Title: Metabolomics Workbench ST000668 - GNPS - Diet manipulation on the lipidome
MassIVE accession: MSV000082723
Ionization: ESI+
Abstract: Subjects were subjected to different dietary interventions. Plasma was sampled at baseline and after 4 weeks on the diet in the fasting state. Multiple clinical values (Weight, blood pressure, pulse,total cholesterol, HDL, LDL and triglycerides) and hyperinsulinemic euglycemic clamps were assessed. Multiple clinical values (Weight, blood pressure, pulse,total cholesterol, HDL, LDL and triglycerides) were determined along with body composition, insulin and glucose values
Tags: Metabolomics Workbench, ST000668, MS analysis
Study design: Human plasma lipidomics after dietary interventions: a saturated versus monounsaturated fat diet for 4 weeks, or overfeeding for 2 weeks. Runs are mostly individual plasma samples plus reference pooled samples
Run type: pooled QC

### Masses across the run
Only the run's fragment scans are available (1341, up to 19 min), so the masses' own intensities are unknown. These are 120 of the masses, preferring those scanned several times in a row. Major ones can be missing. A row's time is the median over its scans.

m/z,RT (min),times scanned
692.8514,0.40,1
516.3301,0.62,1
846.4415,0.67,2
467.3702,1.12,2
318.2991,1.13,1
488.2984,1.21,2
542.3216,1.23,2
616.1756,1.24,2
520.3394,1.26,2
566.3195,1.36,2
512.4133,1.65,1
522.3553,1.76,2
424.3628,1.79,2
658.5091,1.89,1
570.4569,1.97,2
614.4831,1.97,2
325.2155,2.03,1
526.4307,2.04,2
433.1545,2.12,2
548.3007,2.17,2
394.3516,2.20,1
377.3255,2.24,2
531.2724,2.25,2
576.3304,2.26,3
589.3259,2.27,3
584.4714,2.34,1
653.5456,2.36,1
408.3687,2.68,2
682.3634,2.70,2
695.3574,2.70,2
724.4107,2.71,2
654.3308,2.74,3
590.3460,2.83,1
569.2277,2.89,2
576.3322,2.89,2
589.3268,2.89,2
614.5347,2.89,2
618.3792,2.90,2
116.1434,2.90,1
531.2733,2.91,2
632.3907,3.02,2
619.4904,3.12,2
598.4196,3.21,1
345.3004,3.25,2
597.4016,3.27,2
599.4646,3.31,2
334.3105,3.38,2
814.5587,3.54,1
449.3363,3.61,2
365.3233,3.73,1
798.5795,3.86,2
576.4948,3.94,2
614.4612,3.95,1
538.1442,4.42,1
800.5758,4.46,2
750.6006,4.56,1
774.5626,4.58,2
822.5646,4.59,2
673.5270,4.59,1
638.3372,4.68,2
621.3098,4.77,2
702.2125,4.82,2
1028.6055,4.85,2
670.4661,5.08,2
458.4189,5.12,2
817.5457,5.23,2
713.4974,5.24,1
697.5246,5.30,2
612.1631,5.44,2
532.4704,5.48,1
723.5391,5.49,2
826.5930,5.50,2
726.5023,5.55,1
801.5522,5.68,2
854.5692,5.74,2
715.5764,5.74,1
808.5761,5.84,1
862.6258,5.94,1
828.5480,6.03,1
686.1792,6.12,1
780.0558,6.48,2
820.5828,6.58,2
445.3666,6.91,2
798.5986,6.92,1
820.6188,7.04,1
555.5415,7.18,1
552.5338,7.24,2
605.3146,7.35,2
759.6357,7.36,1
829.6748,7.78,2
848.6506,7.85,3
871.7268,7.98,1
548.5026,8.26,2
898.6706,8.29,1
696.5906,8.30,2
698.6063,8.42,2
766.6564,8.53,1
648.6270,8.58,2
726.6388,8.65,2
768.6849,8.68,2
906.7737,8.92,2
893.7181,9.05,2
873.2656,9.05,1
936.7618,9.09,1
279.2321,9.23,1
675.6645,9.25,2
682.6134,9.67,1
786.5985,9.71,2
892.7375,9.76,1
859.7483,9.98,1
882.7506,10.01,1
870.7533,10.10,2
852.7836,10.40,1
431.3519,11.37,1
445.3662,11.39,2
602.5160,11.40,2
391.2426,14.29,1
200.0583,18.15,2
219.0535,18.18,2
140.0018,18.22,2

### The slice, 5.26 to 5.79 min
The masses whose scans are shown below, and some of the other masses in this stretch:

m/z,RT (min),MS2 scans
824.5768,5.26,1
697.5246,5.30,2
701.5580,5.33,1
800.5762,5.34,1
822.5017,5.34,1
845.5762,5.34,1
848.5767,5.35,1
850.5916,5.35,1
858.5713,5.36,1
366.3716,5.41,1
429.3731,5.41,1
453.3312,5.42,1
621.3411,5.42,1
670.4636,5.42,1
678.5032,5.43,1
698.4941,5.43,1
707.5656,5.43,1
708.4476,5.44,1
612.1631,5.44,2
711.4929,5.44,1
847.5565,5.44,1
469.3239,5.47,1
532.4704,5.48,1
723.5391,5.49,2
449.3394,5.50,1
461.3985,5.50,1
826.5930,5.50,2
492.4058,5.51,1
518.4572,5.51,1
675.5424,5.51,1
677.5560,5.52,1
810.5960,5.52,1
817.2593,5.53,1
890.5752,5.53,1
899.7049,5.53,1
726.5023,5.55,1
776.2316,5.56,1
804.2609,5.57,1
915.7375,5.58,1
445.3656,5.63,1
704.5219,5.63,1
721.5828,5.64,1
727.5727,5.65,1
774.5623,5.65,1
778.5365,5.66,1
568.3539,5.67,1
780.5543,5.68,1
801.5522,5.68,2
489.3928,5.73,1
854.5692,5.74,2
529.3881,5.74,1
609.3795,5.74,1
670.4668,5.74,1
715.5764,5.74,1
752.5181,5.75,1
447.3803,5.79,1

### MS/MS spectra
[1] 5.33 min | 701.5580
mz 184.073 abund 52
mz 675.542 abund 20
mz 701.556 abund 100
Fragment formulas: 675.542 C37H76N2O6P+, 184.073 C5H15NO4P+. Lipid: SM 34:2;O2 (C39H77N2O6P, [M+H]+). Only the total of carbons and double bonds is known.

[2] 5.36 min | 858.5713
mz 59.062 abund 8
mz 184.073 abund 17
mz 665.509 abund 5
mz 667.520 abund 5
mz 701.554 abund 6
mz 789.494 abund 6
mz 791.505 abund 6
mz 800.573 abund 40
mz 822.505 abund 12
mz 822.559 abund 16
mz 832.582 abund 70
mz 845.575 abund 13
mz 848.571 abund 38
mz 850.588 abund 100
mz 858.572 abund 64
Tentative composition C50H76N5O7+. Another ion of the same compound would help confirm this. Much of the strong signal is not assigned to this ion.

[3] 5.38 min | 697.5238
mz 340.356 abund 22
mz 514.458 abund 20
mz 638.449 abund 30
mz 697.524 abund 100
Losses from the precursor: C3H9N to 638.449. Fragments: 638.449 C34H66NNaO6P+, 340.356 C22H46NO+. C37H75N2NaO6P+; most likely C37H75N2O6P as [M+Na]+. No structure assigned. Confidence 0.84.

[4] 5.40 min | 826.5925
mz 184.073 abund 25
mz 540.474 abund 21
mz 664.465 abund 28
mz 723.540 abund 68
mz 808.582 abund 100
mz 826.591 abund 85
Losses from the precursor: H2O to 808.582. Tentatively the lipid PC 38:4;O (C46H84NO9P, [M+H]+). A better scan would help confirm this. Confidence 0.69.

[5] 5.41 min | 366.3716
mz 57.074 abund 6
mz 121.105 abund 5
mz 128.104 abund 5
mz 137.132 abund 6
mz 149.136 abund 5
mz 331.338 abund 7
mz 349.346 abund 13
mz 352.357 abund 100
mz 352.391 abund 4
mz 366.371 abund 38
Losses from the precursor: NH3 to 349.346. Tentatively the lipid FA 24:1 amide (C24H47NO, [M+H]+). Confidence 0.61.

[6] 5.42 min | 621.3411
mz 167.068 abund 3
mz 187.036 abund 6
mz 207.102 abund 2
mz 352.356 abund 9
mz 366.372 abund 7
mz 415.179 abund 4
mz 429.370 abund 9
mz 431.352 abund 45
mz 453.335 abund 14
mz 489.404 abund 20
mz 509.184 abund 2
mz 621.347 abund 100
Likely siloxane background ion. A better scan would help confirm this. Confidence 0.77.

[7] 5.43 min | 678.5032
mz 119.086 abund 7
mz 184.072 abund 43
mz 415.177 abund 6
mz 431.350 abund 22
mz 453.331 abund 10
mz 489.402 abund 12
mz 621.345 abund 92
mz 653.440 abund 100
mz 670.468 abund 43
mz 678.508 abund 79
Ion formula C36H73NO8P+; adduct and structure open. Much of the strong signal is not assigned to this ion.

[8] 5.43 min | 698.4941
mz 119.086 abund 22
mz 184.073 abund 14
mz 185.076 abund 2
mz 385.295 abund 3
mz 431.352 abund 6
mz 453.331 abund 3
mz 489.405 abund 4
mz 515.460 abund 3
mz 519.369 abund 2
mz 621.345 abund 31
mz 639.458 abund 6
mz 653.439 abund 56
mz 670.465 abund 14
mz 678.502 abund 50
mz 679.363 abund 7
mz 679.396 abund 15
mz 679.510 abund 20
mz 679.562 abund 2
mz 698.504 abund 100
Losses from the precursor: C2H4 to 670.465, C2H7N to 653.439. Small ions: 119.086 C9H11+.

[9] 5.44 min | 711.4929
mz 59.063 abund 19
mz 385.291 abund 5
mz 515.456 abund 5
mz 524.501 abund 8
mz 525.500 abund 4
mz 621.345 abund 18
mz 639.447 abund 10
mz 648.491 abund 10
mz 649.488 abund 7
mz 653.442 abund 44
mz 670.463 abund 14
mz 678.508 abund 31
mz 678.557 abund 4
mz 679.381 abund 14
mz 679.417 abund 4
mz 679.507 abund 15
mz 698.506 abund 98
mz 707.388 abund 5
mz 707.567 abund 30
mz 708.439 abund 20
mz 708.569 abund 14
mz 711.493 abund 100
Tentative composition C42H67N2O7+. Another ion of the same compound would help confirm this. Much of the strong signal is not assigned to this ion.

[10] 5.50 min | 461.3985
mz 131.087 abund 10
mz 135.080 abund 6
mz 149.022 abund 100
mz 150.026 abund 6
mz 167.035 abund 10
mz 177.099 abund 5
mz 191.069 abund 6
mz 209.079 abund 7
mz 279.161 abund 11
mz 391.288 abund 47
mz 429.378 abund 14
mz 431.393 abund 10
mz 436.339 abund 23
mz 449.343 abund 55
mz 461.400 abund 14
Ion formula C30H53O3+; adduct and structure open. A better scan would help confirm this. Much of the strong signal is not assigned to this ion.

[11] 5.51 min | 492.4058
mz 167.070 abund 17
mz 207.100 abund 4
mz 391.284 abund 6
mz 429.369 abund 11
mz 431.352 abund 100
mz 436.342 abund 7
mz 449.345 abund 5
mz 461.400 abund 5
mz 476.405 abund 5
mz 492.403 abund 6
Tentative composition C30H54NO4+. A better scan would help confirm this. Confidence 0.57.
Candidates for C30H50O4 [M+NH4]+, with the chance of each: Diundecyl phthalate, CCCCCCCCCCCOC(=O)c1ccccc1C(=O)OCCCCCCCCCCC 14% | bis(9-methyldecyl) benzene-1,2-dicarboxylate, CC(C)CCCCCCCCOC(=O)c1ccccc1C(=O)OCCCCCCCCC(C)C 3% | other 83%

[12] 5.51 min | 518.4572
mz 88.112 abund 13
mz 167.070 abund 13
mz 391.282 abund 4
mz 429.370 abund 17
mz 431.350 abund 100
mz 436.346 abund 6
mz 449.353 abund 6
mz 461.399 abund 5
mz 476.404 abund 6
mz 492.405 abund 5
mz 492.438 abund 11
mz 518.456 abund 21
Small ions: 88.112 C5H14N+. Formula candidates: C33H60NO3+ 0.74. If right, neutral C33H59NO3, [M+H]+.

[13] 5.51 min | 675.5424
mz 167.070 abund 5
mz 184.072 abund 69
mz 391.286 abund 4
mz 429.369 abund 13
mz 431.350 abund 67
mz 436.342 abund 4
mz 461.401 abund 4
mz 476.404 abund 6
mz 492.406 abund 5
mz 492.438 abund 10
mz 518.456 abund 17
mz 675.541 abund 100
Lipid: SM 32:1;O2 (C37H75N2O6P, [M+H]+).

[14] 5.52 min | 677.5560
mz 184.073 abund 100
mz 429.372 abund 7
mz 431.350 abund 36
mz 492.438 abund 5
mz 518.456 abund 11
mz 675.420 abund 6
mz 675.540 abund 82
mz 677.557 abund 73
Fragments are those of a sphingomyelin. Mass fits SM 32:0;O2, C37H77N2O6P, as [M+H]+.

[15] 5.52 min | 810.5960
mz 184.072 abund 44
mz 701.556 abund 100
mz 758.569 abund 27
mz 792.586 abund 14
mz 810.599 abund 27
Losses from the precursor: H2O to 792.586. Tentative composition C46H85NO8P+. A better scan would help confirm this.

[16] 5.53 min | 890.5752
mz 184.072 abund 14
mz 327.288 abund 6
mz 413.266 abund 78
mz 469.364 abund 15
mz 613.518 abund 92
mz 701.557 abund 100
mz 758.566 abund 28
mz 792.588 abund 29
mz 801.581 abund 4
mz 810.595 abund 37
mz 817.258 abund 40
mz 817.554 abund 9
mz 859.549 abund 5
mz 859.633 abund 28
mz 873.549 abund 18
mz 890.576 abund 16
Losses from the precursor: NH3 to 873.549. Fragment formulas: 701.557 C40H77O9+, 613.518 C40H69O4+. Tentative composition C46H85NO13P+. Confidence 0.56.

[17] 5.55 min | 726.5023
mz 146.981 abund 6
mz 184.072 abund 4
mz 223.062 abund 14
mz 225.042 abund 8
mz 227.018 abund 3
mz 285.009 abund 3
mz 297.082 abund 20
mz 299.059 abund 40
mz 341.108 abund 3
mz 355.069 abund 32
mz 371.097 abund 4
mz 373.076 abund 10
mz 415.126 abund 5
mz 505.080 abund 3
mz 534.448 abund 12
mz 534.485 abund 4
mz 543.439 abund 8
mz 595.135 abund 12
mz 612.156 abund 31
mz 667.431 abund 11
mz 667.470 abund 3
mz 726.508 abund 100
Losses from the precursor: C3H9N to 667.431. Tentative composition C38H74NNaO8P+. Another ion of the same compound would help confirm this.

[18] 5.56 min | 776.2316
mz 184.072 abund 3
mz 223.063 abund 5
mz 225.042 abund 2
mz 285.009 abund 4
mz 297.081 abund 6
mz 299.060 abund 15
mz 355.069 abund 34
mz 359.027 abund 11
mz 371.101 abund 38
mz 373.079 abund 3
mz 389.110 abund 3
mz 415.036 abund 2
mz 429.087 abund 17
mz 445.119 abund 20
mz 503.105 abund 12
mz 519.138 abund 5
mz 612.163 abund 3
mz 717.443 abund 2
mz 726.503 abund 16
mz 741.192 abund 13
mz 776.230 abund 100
Likely siloxane background ion. Confidence 0.95.

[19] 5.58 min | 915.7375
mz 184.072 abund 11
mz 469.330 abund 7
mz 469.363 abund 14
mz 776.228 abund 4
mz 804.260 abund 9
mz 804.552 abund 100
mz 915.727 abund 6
Tentative composition C58H100NaO6+. Much of the strong signal is not assigned to this ion.

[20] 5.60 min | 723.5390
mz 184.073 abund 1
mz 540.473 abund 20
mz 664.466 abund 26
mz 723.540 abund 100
Losses from the precursor: C3H9N to 664.466. Tentatively the lipid SM 34:2;O2 (C39H77N2O6P, [M+Na]+). Confidence 0.55.

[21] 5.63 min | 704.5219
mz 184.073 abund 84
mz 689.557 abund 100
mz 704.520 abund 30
Ion formula C38H75NO8P+; adduct and structure open.

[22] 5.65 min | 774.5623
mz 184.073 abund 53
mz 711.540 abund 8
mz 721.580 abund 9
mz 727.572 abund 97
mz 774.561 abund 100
Tentative composition C42H81NO9P+.

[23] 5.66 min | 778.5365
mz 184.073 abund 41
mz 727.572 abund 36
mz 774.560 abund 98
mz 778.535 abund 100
Ion formula C44H77NO8P+; adduct and structure open.

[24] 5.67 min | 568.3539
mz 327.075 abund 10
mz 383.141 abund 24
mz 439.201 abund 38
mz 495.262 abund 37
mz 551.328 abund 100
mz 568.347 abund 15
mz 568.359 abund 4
Losses from the precursor: NH3 to 551.328. Fragments: 551.328 C34H48O4P+, 439.201 C26H32O4P+. C34H51NO4P+; most likely C34H47O4P as [M+NH4]+. No structure assigned. Confidence 0.90.
Candidates for C34H47O4P [M+NH4]+, with the chance of each: bis(2,4-ditert-butylphenyl) phenyl phosphate, CC(C)(C)c1ccc(OP(=O)(Oc2ccccc2)Oc2ccc(C(C)(C)C)cc2C(C)(C)C)c(C(C)(C)C)c1 22% | CC(C)(C)c1ccc(OP(=O)(Oc2ccc(C(C)(C)C)cc2)Oc2ccc(C(C)(C)C)cc2C(C)(C)C)cc1 (in silico) 12% | other 66%

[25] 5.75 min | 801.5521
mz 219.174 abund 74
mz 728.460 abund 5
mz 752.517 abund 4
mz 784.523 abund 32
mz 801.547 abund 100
Losses from the precursor: NH3 to 784.523. [M+NH4]+ of C48H69N3O6; best candidate, uncertain: Irganox 3114, CC(C)(C)c1cc(Cn2c(=O)n(Cc3cc(C(C)(C)C)c(O)c(C(C)(C)C)c3)c(=O)n(Cc3cc(C(C)(C)C)c(O)c(C(C)(C)C)c3)c2=O)cc(C(C)(C)C)c1O. Confidence 0.66.
Candidates for C48H69N3O6 [M+NH4]+, with the chance of each: Irganox 3114, CC(C)(C)c1cc(Cn2c(=O)n(Cc3cc(C(C)(C)C)c(O)c(C(C)(C)C)c3)c(=O)n(Cc3cc(C(C)(C)C)c(O)c(C(C)(C)C)c3)c2=O)cc(C(C)(C)C)c1O 66% | other 34%

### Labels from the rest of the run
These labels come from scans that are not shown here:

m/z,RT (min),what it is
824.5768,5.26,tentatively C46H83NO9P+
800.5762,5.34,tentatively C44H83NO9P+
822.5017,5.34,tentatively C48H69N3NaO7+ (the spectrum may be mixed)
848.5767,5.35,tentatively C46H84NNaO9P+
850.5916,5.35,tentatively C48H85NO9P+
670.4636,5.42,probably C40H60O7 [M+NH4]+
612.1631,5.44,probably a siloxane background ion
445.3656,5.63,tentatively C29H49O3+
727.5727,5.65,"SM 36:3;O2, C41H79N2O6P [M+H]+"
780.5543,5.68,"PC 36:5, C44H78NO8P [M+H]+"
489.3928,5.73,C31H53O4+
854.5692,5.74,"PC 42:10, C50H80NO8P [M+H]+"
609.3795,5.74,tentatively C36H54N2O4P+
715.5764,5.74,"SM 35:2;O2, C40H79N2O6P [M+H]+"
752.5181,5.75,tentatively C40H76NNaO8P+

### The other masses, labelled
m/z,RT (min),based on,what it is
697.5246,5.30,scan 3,probably C37H75N2O6P [M+Na]+
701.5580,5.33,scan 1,"SM 34:2;O2, C39H77N2O6P [M+H]+"
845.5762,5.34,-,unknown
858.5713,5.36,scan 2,tentatively C50H76N5O7+ (the spectrum may be mixed)
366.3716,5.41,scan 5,"tentatively FA 24:1 amide, C24H47NO [M+H]+, usually a lab contaminant"
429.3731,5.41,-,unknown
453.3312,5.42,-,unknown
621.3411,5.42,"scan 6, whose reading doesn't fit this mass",unknown
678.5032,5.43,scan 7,probably C36H73NO8P+ (the spectrum may be mixed)
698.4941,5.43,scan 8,unknown
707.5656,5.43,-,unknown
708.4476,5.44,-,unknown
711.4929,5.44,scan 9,tentatively C42H67N2O7+ (the spectrum may be mixed)
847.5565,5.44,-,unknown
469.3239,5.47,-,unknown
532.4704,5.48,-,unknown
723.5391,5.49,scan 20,"tentatively SM 34:2;O2, C39H77N2O6P [M+Na]+"
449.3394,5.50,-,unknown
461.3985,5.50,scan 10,probably C30H53O3+ (the spectrum may be mixed)
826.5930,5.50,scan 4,"tentatively PC 38:4;O, C46H84NO9P [M+H]+"
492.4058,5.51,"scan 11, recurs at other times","tentatively C30H54NO4+ (perhaps background, or a peak's tail)"
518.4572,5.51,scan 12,unknown
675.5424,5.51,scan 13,"SM 32:1;O2, C37H75N2O6P [M+H]+"
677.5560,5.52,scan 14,"SM 32:0;O2, C37H77N2O6P [M+H]+"
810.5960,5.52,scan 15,tentatively C46H85NO8P+
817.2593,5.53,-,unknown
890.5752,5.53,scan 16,tentatively C46H85NO13P+
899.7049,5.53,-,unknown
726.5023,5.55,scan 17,tentatively C38H74NNaO8P+
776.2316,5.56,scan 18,probably a siloxane background ion
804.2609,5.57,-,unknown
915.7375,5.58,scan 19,tentatively C58H100NaO6+ (the spectrum may be mixed)
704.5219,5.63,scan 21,probably C38H75NO8P+
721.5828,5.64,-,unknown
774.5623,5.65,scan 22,tentatively C42H81NO9P+
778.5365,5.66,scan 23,probably C44H77NO8P+
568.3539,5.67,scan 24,probably C34H47O4P [M+NH4]+
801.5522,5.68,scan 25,"tentatively Irganox 3114, C48H69N3O6 [M+NH4]+, usually a lab contaminant"
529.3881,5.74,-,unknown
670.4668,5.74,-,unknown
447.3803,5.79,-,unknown